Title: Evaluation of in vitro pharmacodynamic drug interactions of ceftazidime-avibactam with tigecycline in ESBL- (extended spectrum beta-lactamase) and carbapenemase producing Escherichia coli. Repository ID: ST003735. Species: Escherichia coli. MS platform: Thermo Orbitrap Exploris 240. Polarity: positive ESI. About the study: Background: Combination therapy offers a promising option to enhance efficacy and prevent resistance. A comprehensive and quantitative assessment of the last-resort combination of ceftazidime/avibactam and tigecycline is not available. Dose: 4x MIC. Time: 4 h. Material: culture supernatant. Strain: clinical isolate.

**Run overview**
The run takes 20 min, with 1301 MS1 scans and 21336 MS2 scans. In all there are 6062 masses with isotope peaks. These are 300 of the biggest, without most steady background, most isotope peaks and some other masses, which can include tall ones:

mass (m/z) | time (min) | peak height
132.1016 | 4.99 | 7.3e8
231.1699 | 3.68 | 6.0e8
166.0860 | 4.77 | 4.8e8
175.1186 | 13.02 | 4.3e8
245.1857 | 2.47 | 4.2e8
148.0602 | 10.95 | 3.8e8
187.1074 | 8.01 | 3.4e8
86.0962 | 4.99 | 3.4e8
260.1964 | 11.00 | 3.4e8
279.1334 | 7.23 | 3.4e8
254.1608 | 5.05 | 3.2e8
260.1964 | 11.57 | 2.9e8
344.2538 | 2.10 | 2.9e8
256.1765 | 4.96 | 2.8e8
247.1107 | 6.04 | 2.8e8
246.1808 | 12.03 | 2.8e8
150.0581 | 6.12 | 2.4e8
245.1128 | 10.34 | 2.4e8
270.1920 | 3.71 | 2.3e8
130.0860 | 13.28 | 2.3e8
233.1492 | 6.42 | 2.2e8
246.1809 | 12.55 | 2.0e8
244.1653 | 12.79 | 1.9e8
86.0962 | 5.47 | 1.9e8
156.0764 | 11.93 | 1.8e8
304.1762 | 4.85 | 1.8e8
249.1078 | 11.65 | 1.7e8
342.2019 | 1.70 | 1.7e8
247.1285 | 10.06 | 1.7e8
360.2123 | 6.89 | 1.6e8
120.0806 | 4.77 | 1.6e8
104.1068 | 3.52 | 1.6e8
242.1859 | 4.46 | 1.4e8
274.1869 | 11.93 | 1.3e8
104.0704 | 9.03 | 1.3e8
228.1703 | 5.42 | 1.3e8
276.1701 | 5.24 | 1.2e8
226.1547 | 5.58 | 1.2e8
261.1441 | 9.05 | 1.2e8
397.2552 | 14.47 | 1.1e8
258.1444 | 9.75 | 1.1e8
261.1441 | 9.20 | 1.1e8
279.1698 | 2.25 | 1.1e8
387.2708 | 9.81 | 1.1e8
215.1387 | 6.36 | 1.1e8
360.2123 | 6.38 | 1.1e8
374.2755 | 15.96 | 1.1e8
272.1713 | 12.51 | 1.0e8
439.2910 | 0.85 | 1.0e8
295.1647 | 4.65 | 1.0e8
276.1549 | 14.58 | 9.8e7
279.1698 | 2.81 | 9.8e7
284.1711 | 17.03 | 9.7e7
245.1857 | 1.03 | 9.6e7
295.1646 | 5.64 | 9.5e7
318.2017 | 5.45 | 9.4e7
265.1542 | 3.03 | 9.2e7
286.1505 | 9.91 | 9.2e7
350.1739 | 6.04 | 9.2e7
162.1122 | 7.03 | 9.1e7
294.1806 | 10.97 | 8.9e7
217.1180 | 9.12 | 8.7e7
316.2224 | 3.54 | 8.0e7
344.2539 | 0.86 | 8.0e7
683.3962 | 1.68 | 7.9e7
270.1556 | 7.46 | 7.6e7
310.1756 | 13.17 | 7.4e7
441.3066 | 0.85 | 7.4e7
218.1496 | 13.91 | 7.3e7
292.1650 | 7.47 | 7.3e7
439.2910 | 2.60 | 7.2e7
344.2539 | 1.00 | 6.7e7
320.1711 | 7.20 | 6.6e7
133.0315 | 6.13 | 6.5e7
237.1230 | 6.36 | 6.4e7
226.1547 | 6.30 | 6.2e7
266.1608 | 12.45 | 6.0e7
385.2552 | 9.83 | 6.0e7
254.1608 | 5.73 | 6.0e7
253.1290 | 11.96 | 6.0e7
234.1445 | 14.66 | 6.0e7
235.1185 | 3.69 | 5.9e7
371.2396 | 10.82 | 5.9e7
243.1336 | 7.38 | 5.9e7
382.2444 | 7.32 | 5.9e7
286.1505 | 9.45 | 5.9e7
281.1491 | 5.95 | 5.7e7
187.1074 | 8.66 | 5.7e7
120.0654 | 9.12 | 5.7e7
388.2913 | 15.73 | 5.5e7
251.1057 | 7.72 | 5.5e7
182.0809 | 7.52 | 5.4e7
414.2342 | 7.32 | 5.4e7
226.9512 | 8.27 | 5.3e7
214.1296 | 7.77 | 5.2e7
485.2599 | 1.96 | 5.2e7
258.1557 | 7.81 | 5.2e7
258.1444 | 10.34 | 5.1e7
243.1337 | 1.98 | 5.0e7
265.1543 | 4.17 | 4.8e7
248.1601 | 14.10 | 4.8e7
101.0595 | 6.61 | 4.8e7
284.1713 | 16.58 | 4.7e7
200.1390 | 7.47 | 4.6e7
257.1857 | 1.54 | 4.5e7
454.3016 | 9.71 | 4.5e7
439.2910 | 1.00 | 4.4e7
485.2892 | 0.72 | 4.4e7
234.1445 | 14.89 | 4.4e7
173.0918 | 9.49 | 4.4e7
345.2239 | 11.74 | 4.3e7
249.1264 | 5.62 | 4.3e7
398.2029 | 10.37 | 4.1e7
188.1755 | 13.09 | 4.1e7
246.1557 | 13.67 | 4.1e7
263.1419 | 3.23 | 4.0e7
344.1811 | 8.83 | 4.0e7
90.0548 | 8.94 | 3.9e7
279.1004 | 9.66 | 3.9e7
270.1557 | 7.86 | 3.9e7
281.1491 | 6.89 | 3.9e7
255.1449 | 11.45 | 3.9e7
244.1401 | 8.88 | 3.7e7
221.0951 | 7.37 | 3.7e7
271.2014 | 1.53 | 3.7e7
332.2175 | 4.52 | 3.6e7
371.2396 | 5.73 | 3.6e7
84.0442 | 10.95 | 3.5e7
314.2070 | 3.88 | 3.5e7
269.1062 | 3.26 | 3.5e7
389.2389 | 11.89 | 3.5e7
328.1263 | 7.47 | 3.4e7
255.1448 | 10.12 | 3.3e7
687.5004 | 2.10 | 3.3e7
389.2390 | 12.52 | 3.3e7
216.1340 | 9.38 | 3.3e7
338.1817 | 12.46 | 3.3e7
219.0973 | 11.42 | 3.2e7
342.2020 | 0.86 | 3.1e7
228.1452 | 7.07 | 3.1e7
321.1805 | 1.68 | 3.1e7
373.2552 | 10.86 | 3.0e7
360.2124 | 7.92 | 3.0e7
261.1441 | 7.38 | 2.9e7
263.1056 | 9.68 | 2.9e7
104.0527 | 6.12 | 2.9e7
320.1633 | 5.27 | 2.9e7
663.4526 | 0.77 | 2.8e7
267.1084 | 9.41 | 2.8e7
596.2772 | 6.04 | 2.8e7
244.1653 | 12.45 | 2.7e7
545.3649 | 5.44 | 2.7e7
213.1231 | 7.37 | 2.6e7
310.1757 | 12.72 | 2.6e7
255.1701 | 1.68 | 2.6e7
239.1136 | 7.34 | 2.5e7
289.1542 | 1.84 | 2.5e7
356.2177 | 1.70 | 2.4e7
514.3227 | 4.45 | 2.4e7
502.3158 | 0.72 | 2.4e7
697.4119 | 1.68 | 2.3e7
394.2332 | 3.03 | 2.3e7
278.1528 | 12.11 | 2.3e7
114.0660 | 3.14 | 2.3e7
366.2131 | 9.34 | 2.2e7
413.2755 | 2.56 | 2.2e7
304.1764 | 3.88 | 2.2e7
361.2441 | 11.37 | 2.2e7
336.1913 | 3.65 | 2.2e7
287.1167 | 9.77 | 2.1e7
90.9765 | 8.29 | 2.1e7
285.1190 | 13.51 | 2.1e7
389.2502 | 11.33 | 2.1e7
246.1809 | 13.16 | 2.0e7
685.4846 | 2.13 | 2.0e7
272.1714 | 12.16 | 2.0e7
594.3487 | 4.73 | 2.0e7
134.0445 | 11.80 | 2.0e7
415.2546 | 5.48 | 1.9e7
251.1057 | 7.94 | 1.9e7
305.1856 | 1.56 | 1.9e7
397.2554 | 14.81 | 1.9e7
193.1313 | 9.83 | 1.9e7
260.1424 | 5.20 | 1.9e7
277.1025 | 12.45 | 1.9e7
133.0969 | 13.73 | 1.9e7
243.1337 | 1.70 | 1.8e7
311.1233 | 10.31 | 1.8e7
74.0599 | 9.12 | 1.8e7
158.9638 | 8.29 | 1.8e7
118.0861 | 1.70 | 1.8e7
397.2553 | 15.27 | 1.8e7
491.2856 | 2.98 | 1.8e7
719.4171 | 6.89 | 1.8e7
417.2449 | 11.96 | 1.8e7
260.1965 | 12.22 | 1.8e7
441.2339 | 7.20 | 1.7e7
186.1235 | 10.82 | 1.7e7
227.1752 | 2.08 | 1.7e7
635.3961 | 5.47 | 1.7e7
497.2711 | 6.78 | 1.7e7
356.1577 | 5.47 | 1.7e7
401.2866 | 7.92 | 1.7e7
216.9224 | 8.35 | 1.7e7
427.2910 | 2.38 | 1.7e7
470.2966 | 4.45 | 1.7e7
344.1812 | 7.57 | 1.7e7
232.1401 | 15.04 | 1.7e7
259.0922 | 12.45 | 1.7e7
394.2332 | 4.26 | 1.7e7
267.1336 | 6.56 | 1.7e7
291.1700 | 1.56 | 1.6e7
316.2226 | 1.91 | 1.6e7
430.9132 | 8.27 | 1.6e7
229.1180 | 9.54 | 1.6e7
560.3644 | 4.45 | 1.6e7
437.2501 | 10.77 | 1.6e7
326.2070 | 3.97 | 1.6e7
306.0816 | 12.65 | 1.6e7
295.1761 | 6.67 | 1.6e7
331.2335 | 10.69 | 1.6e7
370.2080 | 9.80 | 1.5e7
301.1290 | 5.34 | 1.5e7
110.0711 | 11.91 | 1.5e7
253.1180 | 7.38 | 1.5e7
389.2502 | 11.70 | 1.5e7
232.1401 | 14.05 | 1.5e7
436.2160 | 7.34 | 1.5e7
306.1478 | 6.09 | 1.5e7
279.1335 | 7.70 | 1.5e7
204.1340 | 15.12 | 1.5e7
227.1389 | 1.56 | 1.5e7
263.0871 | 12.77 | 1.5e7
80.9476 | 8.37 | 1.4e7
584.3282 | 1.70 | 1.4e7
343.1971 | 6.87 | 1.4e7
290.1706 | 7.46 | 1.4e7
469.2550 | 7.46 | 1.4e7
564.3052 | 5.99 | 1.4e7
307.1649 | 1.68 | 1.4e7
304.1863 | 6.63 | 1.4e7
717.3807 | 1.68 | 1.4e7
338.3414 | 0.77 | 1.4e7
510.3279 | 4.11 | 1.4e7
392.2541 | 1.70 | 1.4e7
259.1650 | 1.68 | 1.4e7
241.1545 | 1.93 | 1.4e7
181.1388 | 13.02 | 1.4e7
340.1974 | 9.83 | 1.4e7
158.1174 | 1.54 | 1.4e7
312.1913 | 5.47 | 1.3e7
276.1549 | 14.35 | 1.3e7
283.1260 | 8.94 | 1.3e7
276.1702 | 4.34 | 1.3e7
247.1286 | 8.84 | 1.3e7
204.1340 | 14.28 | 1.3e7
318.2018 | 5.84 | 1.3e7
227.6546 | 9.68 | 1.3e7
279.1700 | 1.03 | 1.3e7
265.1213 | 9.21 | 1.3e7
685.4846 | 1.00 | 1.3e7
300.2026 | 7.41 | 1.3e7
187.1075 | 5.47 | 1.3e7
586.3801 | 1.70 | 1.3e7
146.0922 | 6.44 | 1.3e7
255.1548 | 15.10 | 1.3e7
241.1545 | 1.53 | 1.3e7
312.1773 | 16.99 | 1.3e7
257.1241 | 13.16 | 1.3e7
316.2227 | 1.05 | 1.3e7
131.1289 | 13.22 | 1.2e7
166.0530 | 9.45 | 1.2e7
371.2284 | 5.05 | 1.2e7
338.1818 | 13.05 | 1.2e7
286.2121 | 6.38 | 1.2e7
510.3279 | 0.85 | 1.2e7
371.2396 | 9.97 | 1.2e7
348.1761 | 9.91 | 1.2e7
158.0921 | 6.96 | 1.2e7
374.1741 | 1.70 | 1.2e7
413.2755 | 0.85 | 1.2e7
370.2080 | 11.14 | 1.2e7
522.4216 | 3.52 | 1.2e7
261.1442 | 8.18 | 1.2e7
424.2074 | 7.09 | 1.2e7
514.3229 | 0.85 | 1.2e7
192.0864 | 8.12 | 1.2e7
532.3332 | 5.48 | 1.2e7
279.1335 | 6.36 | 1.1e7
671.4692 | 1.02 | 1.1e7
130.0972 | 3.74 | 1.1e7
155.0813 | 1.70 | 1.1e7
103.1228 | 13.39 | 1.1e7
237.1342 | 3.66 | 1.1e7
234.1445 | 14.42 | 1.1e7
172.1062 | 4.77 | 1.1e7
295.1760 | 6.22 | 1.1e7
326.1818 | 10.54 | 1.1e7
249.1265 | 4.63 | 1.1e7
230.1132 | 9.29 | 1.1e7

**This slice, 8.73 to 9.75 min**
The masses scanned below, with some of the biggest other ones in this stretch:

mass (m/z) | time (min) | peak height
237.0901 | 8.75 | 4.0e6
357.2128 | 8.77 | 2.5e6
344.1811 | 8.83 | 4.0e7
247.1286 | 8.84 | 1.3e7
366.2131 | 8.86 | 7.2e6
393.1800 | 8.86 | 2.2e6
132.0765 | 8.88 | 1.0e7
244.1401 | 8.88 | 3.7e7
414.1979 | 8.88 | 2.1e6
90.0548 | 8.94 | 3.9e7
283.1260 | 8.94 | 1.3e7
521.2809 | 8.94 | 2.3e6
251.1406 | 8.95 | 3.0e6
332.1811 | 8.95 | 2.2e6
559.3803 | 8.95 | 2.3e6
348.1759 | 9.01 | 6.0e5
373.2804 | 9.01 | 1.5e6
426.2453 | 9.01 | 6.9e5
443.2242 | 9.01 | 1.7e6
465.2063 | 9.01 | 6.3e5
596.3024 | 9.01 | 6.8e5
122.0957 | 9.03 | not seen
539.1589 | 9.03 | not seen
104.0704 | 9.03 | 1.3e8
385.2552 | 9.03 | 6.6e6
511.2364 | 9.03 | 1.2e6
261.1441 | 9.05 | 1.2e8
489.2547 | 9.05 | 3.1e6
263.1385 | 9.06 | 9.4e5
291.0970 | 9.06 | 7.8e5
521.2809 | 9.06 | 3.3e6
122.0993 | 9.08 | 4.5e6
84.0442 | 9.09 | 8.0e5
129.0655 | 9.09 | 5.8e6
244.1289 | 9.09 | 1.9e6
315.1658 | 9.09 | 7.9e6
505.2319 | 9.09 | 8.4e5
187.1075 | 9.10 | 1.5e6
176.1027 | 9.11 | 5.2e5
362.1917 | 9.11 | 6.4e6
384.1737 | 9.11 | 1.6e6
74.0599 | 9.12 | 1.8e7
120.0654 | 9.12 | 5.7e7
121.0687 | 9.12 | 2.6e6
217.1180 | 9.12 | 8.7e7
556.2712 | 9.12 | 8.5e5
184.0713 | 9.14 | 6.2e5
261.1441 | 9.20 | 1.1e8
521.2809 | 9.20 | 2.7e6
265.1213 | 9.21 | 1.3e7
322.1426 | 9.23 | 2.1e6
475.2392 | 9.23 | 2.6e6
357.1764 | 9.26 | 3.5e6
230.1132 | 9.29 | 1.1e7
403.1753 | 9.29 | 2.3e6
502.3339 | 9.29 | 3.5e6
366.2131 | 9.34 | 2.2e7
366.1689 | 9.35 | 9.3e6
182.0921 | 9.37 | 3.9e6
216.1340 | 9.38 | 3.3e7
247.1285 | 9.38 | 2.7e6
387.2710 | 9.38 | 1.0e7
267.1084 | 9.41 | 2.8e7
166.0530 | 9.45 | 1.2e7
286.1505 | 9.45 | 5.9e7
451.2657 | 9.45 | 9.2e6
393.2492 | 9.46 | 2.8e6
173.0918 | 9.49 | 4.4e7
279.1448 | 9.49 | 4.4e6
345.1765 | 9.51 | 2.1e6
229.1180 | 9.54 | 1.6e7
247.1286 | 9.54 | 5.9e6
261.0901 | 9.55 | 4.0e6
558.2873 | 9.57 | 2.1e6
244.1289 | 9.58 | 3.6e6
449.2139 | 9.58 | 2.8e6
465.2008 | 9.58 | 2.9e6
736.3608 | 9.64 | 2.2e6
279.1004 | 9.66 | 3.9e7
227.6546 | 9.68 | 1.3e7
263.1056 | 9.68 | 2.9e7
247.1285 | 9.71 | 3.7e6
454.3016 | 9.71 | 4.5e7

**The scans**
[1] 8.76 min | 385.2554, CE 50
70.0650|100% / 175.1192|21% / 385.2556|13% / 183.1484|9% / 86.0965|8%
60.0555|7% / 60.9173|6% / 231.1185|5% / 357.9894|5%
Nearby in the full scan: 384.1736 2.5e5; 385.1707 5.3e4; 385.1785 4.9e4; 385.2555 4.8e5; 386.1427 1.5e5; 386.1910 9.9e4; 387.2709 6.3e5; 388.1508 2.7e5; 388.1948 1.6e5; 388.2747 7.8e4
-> C17H33N6O4+; most likely C17H32N6O4 as [M+H]+. No structure assigned.
Chance of each structure for C17H32N6O4 [M+H]+: 0.34 prolylisoleucylarginine, CCC(C)C(NC(=O)C1CCCN1)C(=O)NC(CCCN=C(N)N)C(=O)O | 0.05 Pro-Leu-Arg, CC(C)CC(NC(=O)C1CCCN1)C(=O)NC(CCCN=C(N)N)C(=O)O | 0.61 not listed
Fragment ions: m/z 70.0650 C4H8N+ | m/z 86.0965 C5H12N+ | m/z 175.1192 C6H15N4O2+ | m/z 183.1484 C10H19N2O+ | m/z 385.2556 precursor

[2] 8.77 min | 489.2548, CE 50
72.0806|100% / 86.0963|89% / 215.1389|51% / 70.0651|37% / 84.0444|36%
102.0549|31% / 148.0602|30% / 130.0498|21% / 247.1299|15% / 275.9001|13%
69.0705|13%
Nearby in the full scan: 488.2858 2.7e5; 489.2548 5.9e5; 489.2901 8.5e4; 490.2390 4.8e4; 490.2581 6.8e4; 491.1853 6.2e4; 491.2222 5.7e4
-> C21H37N4O9+; most likely C21H36N4O9 as [M+H]+. No structure assigned.
Fragment ions: m/z 69.0705 C5H9+ | m/z 70.0651 C4H8N+ | m/z 72.0806 C4H10N+ | m/z 84.0444 C4H6NO+ | m/z 86.0963 C5H12N+ | m/z 102.0549 C4H8NO2+ | m/z 130.0498 C5H8NO3+ | m/z 148.0602 C5H10NO4+ | m/z 215.1389 C10H19N2O3+

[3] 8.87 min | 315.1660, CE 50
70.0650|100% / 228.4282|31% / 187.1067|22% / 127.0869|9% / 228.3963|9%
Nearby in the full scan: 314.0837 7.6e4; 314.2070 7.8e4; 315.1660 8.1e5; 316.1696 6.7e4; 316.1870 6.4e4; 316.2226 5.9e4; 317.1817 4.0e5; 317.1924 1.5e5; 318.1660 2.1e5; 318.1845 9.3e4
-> C13H23N4O5+; most likely C13H22N4O5 as [M+H]+. No structure assigned.
Chance of each structure for C13H22N4O5 [M+H]+: 0.21 CC(N)C(=O)NCC(=O)N1CCCC1C(=O)NC(C)C(=O)O (in silico) | 0.79 not listed
Fragment ions: m/z 70.0650 C4H8N+ | m/z 127.0869 C6H11N2O+ | m/z 187.1067 C8H15N2O3+

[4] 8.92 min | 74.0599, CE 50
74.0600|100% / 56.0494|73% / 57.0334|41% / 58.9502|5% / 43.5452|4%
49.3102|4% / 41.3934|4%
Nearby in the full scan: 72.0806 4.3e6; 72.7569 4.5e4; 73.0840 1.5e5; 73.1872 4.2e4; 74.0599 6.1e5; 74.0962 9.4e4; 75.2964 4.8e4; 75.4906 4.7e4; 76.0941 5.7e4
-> C3H8NO+; most likely C3H7NO as [M+H]+. No structure assigned.
Fragment ions: m/z 56.0494 C3H6N+ (H2O lost) | m/z 57.0334 C3H5O+ (NH3 lost) | m/z 74.0600 precursor

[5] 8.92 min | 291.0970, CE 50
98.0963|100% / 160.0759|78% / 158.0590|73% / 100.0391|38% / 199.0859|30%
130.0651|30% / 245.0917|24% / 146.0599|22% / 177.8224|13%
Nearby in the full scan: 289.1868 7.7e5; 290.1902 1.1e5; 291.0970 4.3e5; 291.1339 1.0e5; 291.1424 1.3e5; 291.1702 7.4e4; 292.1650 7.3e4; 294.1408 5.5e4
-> C14H15N2O5+; most likely C14H14N2O5 as [M+H]+. No structure assigned.
Fragment ions: m/z 100.0391 C4H6NO2+ | m/z 130.0651 C9H8N+ | m/z 146.0599 C9H8NO+ | m/z 158.0590 C10H8NO+ | m/z 160.0759 C10H10NO+ | m/z 199.0859 C12H11N2O+ (C2H4O4 lost) | m/z 245.0917 C13H13N2O3+ (CH2O2 lost)

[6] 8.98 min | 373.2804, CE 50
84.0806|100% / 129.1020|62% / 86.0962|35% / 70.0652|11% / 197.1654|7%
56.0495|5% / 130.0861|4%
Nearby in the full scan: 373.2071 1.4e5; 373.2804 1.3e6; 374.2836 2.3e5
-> [M+H]+ of C18H36N4O4; a weak lead is Leu-Lys-Leu, CC(C)CC(N)C(=O)NC(CCCCN)C(=O)NC(CC(C)C)C(=O)O or something close to it.
Fragment ions: m/z 56.0495 C3H6N+ | m/z 70.0652 C4H8N+ | m/z 84.0806 C5H10N+ | m/z 86.0962 C5H12N+ | m/z 129.1020 C6H13N2O+ | m/z 130.0861 C6H12NO2+ | m/z 197.1654 C11H21N2O+

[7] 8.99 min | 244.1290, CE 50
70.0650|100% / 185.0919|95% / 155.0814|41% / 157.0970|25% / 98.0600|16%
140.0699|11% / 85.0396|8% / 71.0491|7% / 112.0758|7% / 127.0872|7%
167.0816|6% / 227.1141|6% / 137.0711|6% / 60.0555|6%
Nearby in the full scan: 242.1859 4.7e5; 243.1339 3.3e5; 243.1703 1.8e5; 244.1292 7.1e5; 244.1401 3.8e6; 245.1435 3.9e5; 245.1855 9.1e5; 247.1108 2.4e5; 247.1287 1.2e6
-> Tentative composition C10H18N3O4+. The spectrum may be mixed.
Fragment ions: m/z 70.0650 C4H8N+ | m/z 71.0491 C4H7O+ | m/z 85.0396 C3H5N2O+ | m/z 98.0600 C5H8NO+ | m/z 112.0758 C6H10NO+ | m/z 127.0872 C6H11N2O+ | m/z 137.0711 C7H9N2O+ | m/z 140.0699 C7H10NO2+ | m/z 155.0814 C7H11N2O2+ (C3H7NO2 lost) | m/z 157.0970 C7H13N2O2+ (C3H5NO2 lost) | m/z 167.0816 C8H11N2O2+ (C2H7NO2 lost) | m/z 185.0919 C8H13N2O3+ (C2H5NO lost)

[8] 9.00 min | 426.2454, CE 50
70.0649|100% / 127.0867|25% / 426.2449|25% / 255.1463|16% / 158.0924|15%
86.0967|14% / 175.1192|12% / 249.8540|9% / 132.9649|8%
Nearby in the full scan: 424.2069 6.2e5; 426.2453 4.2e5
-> Tentative composition C18H32N7O5+.
Chance of each structure for C18H31N7O5 [M+H]+: 0.07 NCC(=O)N1CCCC1C(=O)NC(CCCN=C(N)N)C(=O)N1CCCC1C(=O)O | 0.06 N=C(N)NCCCC(NC(=O)C1CCCN1C(=O)C1CCCN1C(=O)CN)C(=O)O (in silico) | 0.87 not listed
Fragment ions: m/z 70.0649 C4H8N+ | m/z 86.0967 C5H12N+ | m/z 127.0867 C6H11N2O+ | m/z 158.0924 C6H12N3O2+ | m/z 175.1192 C6H15N4O2+ | m/z 255.1463 C13H21NO4+• | m/z 426.2449 precursor

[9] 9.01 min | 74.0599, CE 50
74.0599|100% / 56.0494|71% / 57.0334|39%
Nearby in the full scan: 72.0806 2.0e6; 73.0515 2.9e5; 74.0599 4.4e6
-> C3H8NO+; most likely C3H7NO as [M+H]+. No structure assigned.
Chance of each structure for C3H7NO [M+H]+: 0.23 Aminoacetone, CC(=O)CN | 0.77 not listed
Fragment ions: m/z 56.0494 C3H6N+ (H2O lost) | m/z 57.0334 C3H5O+ (NH3 lost) | m/z 74.0599 precursor

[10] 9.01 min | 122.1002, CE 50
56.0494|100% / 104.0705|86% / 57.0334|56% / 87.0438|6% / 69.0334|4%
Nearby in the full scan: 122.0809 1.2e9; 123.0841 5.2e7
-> Unknown. The spectrum may be mixed.

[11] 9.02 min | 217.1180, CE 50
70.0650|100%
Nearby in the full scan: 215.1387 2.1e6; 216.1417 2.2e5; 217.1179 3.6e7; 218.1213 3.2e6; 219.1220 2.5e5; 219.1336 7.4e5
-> C9H17N2O4+; most likely C9H16N2O4 as [M+H]+. No structure assigned. This scan alone may not settle the call.
Chance of each structure for C9H16N2O4 [M+H]+: 0.40 prolylthreonine, CC(O)C(NC(=O)C1CCCN1)C(=O)O | 0.60 not listed
Fragment ions: m/z 70.0650 C4H8N+

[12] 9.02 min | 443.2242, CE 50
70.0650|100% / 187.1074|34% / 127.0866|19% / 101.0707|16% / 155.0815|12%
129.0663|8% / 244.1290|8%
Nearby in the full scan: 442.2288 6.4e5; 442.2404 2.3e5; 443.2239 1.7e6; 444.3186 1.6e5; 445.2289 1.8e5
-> C18H31N6O7+; most likely C18H30N6O7 as [M+H]+. No structure assigned. Class: Polypeptides.
Chance of each structure for C18H30N6O7 [M+H]+: 0.06 CC(N)C(=O)NCC(=O)NC(C)C(=O)NCC(=O)N1CCCC1C(=O)NC(C)C(=O)O (in silico) | 0.05 CC(NC(=O)C1CCCN1C(=O)CNC(=O)C(C)NC(=O)C(C)NC(=O)CN)C(=O)O (in silico) | 0.89 not listed
Fragment ions: m/z 70.0650 C4H8N+ | m/z 101.0707 C4H9N2O+ | m/z 127.0866 C6H11N2O+ | m/z 129.0663 C5H9N2O2+ | m/z 155.0815 C7H11N2O2+ | m/z 187.1074 C8H15N2O3+ | m/z 244.1290 C10H18N3O4+

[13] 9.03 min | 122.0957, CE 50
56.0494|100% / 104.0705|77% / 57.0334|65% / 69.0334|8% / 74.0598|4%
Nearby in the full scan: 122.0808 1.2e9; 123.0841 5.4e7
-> The ion is C8H12N+. The spectrum may be mixed.

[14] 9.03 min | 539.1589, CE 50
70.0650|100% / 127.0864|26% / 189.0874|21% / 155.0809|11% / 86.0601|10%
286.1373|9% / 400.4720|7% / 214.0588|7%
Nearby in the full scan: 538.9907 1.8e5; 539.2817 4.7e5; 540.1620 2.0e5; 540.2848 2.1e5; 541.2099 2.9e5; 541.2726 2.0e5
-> By mass alone: 155.0809 C7H11N2O2+, 127.0864 C6H11N2O+, 86.0601 C4H8NO+, 70.0650 C4H8N+. Commonly read as 70.0650 (proline immonium), though other structures fit.

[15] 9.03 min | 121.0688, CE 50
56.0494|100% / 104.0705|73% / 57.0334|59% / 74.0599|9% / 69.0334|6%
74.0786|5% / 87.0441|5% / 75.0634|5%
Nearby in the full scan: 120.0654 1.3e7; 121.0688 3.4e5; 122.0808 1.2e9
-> C4H10NO3+; most likely C4H9NO3 as [M+H]+. No structure assigned. What was isolated is the M+1 isotope of that ion.

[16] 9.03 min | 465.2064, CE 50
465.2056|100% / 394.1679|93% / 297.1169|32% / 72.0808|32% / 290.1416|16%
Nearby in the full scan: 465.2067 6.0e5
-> Comes out with scan 12, and the two masses fit one molecule, C18H30N6O7, as [M+H]+ there and [M+Na]+ here. So this ion is probably C18H30N6NaO7+.

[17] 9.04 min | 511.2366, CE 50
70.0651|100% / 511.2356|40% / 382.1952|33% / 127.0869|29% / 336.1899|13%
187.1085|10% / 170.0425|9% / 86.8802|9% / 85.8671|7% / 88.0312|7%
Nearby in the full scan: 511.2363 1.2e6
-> This mass peaks at the same time as that of scan 2, and the two masses fit one molecule, C21H36N4O9, as [M+H]+ there and [M+Na]+ here. So this ion is probably C21H36N4NaO9+.
Fragment ions: m/z 70.0651 C4H8N+ | m/z 127.0869 C6H11N2O+ | m/z 170.0425 C5H9NNaO4+ | m/z 187.1085 C11H16NaO+ | m/z 382.1952 C16H29N3NaO6+ | m/z 511.2356 precursor

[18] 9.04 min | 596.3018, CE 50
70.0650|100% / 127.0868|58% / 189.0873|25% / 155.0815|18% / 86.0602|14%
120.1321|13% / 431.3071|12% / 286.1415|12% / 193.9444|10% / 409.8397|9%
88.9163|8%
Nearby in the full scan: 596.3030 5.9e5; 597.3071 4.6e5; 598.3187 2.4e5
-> By mass alone: 155.0815 C7H11N2O2+, 127.0868 C6H11N2O+, 86.0602 C4H8NO+, 70.0650 C4H8N+. Commonly read as 70.0650 (proline immonium), though other structures fit.

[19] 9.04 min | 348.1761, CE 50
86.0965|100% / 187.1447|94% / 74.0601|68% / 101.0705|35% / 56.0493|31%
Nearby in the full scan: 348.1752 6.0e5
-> [M+H]+ of C14H25N3O7; a weak lead is Thr-Ile-Asp, CCC(C)C(NC(=O)C(N)C(C)O)C(=O)NC(CC(=O)O)C(=O)O or something close to it.
Fragment ions: m/z 56.0493 C3H6N+ | m/z 74.0601 C3H8NO+ | m/z 86.0965 C5H12N+ | m/z 101.0705 C4H9N2O+ | m/z 187.1447 C9H19N2O2+

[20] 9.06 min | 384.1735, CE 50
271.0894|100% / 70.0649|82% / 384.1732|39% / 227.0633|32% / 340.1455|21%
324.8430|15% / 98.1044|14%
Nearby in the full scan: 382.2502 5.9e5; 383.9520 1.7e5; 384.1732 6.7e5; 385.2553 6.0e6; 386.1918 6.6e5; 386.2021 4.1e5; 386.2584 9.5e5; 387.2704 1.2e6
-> C15H27N3NaO7+; most likely C15H27N3O7 as [M+Na]+. No structure assigned.
Fragment ions: m/z 70.0649 C4H8N+ | m/z 227.0633 C7H12N2NaO5+ | m/z 271.0894 C9H16N2NaO6+ | m/z 384.1732 precursor

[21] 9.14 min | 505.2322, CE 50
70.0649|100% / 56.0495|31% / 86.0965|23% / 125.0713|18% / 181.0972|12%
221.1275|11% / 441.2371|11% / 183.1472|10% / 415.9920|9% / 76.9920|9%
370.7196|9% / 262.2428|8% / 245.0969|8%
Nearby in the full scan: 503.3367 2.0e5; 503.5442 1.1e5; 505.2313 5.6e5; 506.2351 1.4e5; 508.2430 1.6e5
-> Tentative composition C21H37N4O8S+.
Fragment ions: m/z 56.0495 C3H6N+ | m/z 70.0649 C4H8N+ | m/z 86.0965 C5H12N+ | m/z 125.0713 C6H9N2O+ | m/z 181.0972 C9H13N2O2+ | m/z 221.1275 C12H17N2O2+ | m/z 245.0969 C6H17N2O8+

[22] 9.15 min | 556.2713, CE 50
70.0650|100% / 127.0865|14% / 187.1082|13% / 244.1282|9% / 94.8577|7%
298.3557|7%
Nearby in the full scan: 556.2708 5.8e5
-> Tentative composition C23H38N7O9+.
Fragment ions: m/z 70.0650 C4H8N+ | m/z 127.0865 C6H11N2O+ | m/z 187.1082 C8H15N2O3+ | m/z 244.1282 C10H18N3O4+

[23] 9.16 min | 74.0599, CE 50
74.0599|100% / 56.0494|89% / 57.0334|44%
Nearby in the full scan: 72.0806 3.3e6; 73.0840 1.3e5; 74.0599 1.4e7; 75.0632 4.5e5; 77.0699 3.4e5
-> C3H8NO+; most likely C3H7NO as [M+H]+. No structure assigned.
Chance of each structure for C3H7NO [M+H]+: 0.23 Aminoacetone, CC(=O)CN | 0.77 not listed
Fragment ions: m/z 56.0494 C3H6N+ (H2O lost) | m/z 57.0334 C3H5O+ (NH3 lost) | m/z 74.0599 precursor

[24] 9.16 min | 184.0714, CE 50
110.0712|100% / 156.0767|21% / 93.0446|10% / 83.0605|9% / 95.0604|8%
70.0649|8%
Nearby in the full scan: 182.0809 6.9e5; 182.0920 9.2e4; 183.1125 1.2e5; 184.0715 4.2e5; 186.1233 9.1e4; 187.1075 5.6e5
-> Tentatively 2-formamido-3-(1H-imidazol-5-yl)propanoic acid, O=CNC(Cc1cnc[nH]1)C(=O)O (C7H9N3O3, [M+H]+).
Chance of each structure for C7H9N3O3 [M+H]+: 0.64 2-formamido-3-(1H-imidazol-5-yl)propanoic acid, O=CNC(Cc1cnc[nH]1)C(=O)O | 0.36 not listed
Fragment ions: m/z 70.0649 C4H8N+ | m/z 83.0605 C4H7N2+ | m/z 93.0446 C5H5N2+ (C2H5NO3 lost) | m/z 95.0604 C5H7N2+ (C2H3NO3 lost) | m/z 110.0712 C5H8N3+ (C2H2O3 lost) | m/z 156.0767 C6H10N3O2+ (CO lost)

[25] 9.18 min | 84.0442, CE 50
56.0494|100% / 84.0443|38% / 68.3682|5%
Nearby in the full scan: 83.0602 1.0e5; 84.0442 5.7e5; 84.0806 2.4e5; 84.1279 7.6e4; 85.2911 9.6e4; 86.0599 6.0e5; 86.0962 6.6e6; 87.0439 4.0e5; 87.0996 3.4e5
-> The ion is C4H6NO+. This scan alone may not settle the call.
Fragment ions: m/z 56.0494 C3H6N+ (CO lost) | m/z 84.0443 precursor

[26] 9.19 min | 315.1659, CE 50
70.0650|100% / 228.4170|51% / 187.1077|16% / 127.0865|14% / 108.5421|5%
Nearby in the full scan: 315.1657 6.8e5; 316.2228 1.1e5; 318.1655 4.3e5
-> C13H23N4O5+; most likely C13H22N4O5 as [M+H]+. No structure assigned.
Chance of each structure for C13H22N4O5 [M+H]+: 0.21 CC(N)C(=O)NCC(=O)N1CCCC1C(=O)NC(C)C(=O)O (in silico) | 0.79 not listed
Fragment ions: m/z 70.0650 C4H8N+ | m/z 127.0865 C6H11N2O+ | m/z 187.1077 C8H15N2O3+

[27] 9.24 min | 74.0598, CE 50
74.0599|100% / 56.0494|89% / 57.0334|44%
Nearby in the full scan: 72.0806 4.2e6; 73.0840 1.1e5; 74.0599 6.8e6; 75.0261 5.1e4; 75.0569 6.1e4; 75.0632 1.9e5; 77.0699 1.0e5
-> C3H8NO+; most likely C3H7NO as [M+H]+. No structure assigned.
Chance of each structure for C3H7NO [M+H]+: 0.22 Aminoacetone, CC(=O)CN | 0.09 Propanamide, CCC(N)=O | 0.03 2-aminoprop-2-en-1-ol, C=C(N)CO | 0.66 not listed
Fragment ions: m/z 56.0494 C3H6N+ (H2O lost) | m/z 57.0334 C3H5O+ (NH3 lost) | m/z 74.0599 precursor

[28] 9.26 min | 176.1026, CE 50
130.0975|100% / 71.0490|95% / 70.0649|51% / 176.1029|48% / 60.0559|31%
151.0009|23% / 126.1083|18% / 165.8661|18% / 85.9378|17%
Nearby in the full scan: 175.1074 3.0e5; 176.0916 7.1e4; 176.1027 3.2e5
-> Tentatively 5-Guanidino-2-hydroxypentanoic acid, N=C(N)NCCCC(O)C(=O)O (C6H13N3O3, [M+H]+).
Chance of each structure for C6H13N3O3 [M+H]+: 0.60 5-Guanidino-2-hydroxypentanoic acid, N=C(N)NCCCC(O)C(=O)O | 0.40 not listed
Fragment ions: m/z 70.0649 C4H8N+ | m/z 71.0490 C4H7O+ | m/z 130.0975 C5H12N3O+ (CH2O2 lost) | m/z 176.1029 precursor

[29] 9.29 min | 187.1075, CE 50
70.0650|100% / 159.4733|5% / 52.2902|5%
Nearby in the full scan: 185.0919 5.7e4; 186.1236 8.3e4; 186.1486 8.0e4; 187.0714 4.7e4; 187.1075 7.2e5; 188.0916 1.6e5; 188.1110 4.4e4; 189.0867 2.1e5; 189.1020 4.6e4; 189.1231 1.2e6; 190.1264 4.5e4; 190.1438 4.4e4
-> C8H15N2O3+; most likely C8H14N2O3 as [M+H]+. No structure assigned. This scan alone may not settle the call.
Chance of each structure for C8H14N2O3 [M+H]+: 0.19 Alanyl-proline, CC(N)C(=O)N1CCCC1C(=O)O | 0.81 not listed
Fragment ions: m/z 70.0650 C4H8N+

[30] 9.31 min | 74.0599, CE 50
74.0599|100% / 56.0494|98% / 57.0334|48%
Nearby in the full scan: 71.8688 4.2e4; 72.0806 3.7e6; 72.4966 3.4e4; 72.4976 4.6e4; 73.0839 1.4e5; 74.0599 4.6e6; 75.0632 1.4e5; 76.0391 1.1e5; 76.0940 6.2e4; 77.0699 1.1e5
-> C3H8NO+; most likely C3H7NO as [M+H]+. No structure assigned.
Chance of each structure for C3H7NO [M+H]+: 0.39 Aminoacetone, CC(=O)CN | 0.09 Propanamide, CCC(N)=O | 0.03 2-aminoprop-2-en-1-ol, C=C(N)CO | 0.49 not listed
Fragment ions: m/z 56.0494 C3H6N+ (H2O lost) | m/z 57.0334 C3H5O+ (NH3 lost) | m/z 74.0599 precursor

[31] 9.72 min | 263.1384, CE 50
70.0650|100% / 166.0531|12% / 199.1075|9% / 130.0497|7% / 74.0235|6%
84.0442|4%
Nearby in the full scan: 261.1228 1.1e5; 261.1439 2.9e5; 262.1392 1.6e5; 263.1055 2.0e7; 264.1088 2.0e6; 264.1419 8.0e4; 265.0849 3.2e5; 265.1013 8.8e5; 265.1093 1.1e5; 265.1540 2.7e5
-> Tentative composition C14H19N2O3+. May be an in-source fragment. The spectrum may be mixed.
Fragment ions: m/z 70.0650 C4H8N+ | m/z 74.0235 C2H4NO2+ | m/z 84.0442 C4H6NO+ | m/z 130.0497 C5H8NO3+ | m/z 166.0531 C11H6N2+• | m/z 199.1075 C9H15N2O3+ (C5H4 lost)

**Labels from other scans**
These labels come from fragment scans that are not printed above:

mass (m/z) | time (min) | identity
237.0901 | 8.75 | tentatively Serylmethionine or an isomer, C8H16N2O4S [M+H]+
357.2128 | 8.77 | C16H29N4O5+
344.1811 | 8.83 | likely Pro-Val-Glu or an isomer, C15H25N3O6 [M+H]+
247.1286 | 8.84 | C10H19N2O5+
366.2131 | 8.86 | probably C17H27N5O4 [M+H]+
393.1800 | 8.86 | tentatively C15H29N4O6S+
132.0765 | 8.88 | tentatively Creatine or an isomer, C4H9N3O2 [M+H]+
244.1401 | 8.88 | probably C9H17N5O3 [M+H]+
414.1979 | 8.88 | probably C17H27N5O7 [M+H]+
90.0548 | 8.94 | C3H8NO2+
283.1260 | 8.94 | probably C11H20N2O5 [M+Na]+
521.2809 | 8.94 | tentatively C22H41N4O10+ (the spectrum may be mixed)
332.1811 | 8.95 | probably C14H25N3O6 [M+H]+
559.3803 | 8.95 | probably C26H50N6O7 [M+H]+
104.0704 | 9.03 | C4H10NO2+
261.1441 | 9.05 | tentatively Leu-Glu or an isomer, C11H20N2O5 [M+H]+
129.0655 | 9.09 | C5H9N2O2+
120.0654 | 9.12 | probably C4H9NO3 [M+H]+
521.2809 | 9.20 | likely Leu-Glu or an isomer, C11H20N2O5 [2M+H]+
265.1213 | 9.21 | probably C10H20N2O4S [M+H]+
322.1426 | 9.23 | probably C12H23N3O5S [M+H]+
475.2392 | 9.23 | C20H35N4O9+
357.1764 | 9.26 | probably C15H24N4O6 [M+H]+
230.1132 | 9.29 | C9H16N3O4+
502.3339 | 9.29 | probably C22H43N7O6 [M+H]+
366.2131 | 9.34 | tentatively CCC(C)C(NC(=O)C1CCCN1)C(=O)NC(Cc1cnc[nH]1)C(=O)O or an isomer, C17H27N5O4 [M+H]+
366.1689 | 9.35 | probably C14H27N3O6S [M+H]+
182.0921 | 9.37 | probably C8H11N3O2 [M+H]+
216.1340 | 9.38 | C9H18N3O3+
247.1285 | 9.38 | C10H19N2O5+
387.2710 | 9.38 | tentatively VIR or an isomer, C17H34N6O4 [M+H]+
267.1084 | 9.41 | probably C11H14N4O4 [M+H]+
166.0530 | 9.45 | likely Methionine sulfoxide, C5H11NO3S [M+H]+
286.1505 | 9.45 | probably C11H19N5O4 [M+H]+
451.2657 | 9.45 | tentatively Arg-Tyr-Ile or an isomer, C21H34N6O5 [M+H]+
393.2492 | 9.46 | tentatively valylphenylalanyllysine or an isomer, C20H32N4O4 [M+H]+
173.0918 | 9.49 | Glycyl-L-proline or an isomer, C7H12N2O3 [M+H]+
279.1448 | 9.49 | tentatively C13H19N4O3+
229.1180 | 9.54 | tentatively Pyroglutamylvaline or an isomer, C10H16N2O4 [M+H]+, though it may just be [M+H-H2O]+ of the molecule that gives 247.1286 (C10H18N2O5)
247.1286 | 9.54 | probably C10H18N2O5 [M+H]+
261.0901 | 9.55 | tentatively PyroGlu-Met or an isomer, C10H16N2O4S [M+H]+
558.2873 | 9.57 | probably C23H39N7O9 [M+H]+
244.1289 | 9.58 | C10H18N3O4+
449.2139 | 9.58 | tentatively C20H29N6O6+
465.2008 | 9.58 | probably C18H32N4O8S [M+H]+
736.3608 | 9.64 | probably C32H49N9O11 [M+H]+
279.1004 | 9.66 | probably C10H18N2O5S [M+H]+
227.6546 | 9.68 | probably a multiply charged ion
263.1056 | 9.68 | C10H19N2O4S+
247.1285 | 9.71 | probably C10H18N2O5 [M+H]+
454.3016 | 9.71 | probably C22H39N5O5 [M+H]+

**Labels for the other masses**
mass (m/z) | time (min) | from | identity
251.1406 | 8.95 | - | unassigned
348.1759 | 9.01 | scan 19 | tentatively Thr-Ile-Asp or an isomer, C14H25N3O7 [M+H]+
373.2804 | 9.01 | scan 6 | tentatively Leu-Lys-Leu or an isomer, C18H36N4O4 [M+H]+
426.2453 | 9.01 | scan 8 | tentatively C18H32N7O5+
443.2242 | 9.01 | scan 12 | probably C18H30N6O7 [M+H]+
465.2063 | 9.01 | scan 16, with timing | probably [M+Na]+ of the molecule that gives 443.2242 (C18H30N6O7)
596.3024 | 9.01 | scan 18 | unassigned
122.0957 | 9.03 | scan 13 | probably C8H12N+ (the spectrum may be mixed) (not in the survey scan, so doubtful)
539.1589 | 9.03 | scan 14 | unassigned
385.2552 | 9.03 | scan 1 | probably C17H32N6O4 [M+H]+
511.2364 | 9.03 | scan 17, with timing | probably [M+Na]+ of the molecule that gives 489.2547 (C21H36N4O9)
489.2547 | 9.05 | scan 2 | probably C21H36N4O9 [M+H]+
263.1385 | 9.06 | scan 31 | tentatively C14H19N2O3+ (the spectrum may be mixed)
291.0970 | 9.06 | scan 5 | probably C14H14N2O5 [M+H]+
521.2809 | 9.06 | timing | probably [2M+H]+ of the molecule that gives 261.1441 (tentatively Leu-Glu or an isomer)
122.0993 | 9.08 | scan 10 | unassigned
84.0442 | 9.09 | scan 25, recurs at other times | probably C4H6NO+ (perhaps background, or a peak's tail)
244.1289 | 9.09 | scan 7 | tentatively C10H18N3O4+ (the spectrum may be mixed)
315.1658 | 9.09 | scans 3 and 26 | probably C13H22N4O5 [M+H]+
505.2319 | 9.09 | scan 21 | tentatively C21H37N4O8S+
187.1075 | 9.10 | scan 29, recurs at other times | probably C8H14N2O3 [M+H]+ (perhaps background, or a peak's tail)
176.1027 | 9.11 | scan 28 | tentatively 5-Guanidino-2-hydroxypentanoic acid, C6H13N3O3 [M+H]+
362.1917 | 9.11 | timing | probably [M+H]+ of the molecule that gives 384.1737 (C15H27N3O7)
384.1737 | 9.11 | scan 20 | probably C15H27N3O7 [M+Na]+
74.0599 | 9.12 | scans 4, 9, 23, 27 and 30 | probably C3H7NO [M+H]+
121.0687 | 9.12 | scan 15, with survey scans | probably an isotope peak of 120.0654
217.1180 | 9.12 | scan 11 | probably C9H16N2O4 [M+H]+
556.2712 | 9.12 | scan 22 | tentatively C23H38N7O9+
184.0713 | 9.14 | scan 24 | tentatively 2-formamido-3-(1H-imidazol-5-yl)propanoic acid, C7H9N3O3 [M+H]+
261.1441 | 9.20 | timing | probably [M+H]+ of the molecule that gives 521.2809 (likely Leu-Glu or an isomer)
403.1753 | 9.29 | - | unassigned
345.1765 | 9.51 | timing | probably [2M+H]+ of the molecule that gives 173.0918 (Glycyl-L-proline or an isomer)

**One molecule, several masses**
- At 9.01 min, 2 masses probably come from one molecule, C18H30N6O7: 443.2242 [M+H]+ and 465.2063 [M+Na]+.
- At 9.05 min, 2 masses probably come from one molecule, tentatively Leu-Glu or an isomer (C11H20N2O5): 261.1441 [M+H]+ and 521.2809 [2M+H]+.
- At 9.05 min, 2 masses probably come from one molecule, C21H36N4O9: 489.2547 [M+H]+ and 511.2364 [M+Na]+.
- At 9.11 min, 2 masses probably come from one molecule, C15H27N3O7: 384.1737 [M+Na]+ and 362.1917 [M+H]+.
- At 9.20 min, 2 masses probably come from one molecule, likely Leu-Glu or an isomer (C11H20N2O5): 521.2809 [2M+H]+ and 261.1441 [M+H]+.
- At 9.49 min, 2 masses probably come from one molecule, Glycyl-L-proline or an isomer (C7H12N2O3): 173.0918 [M+H]+ and 345.1765 [2M+H]+.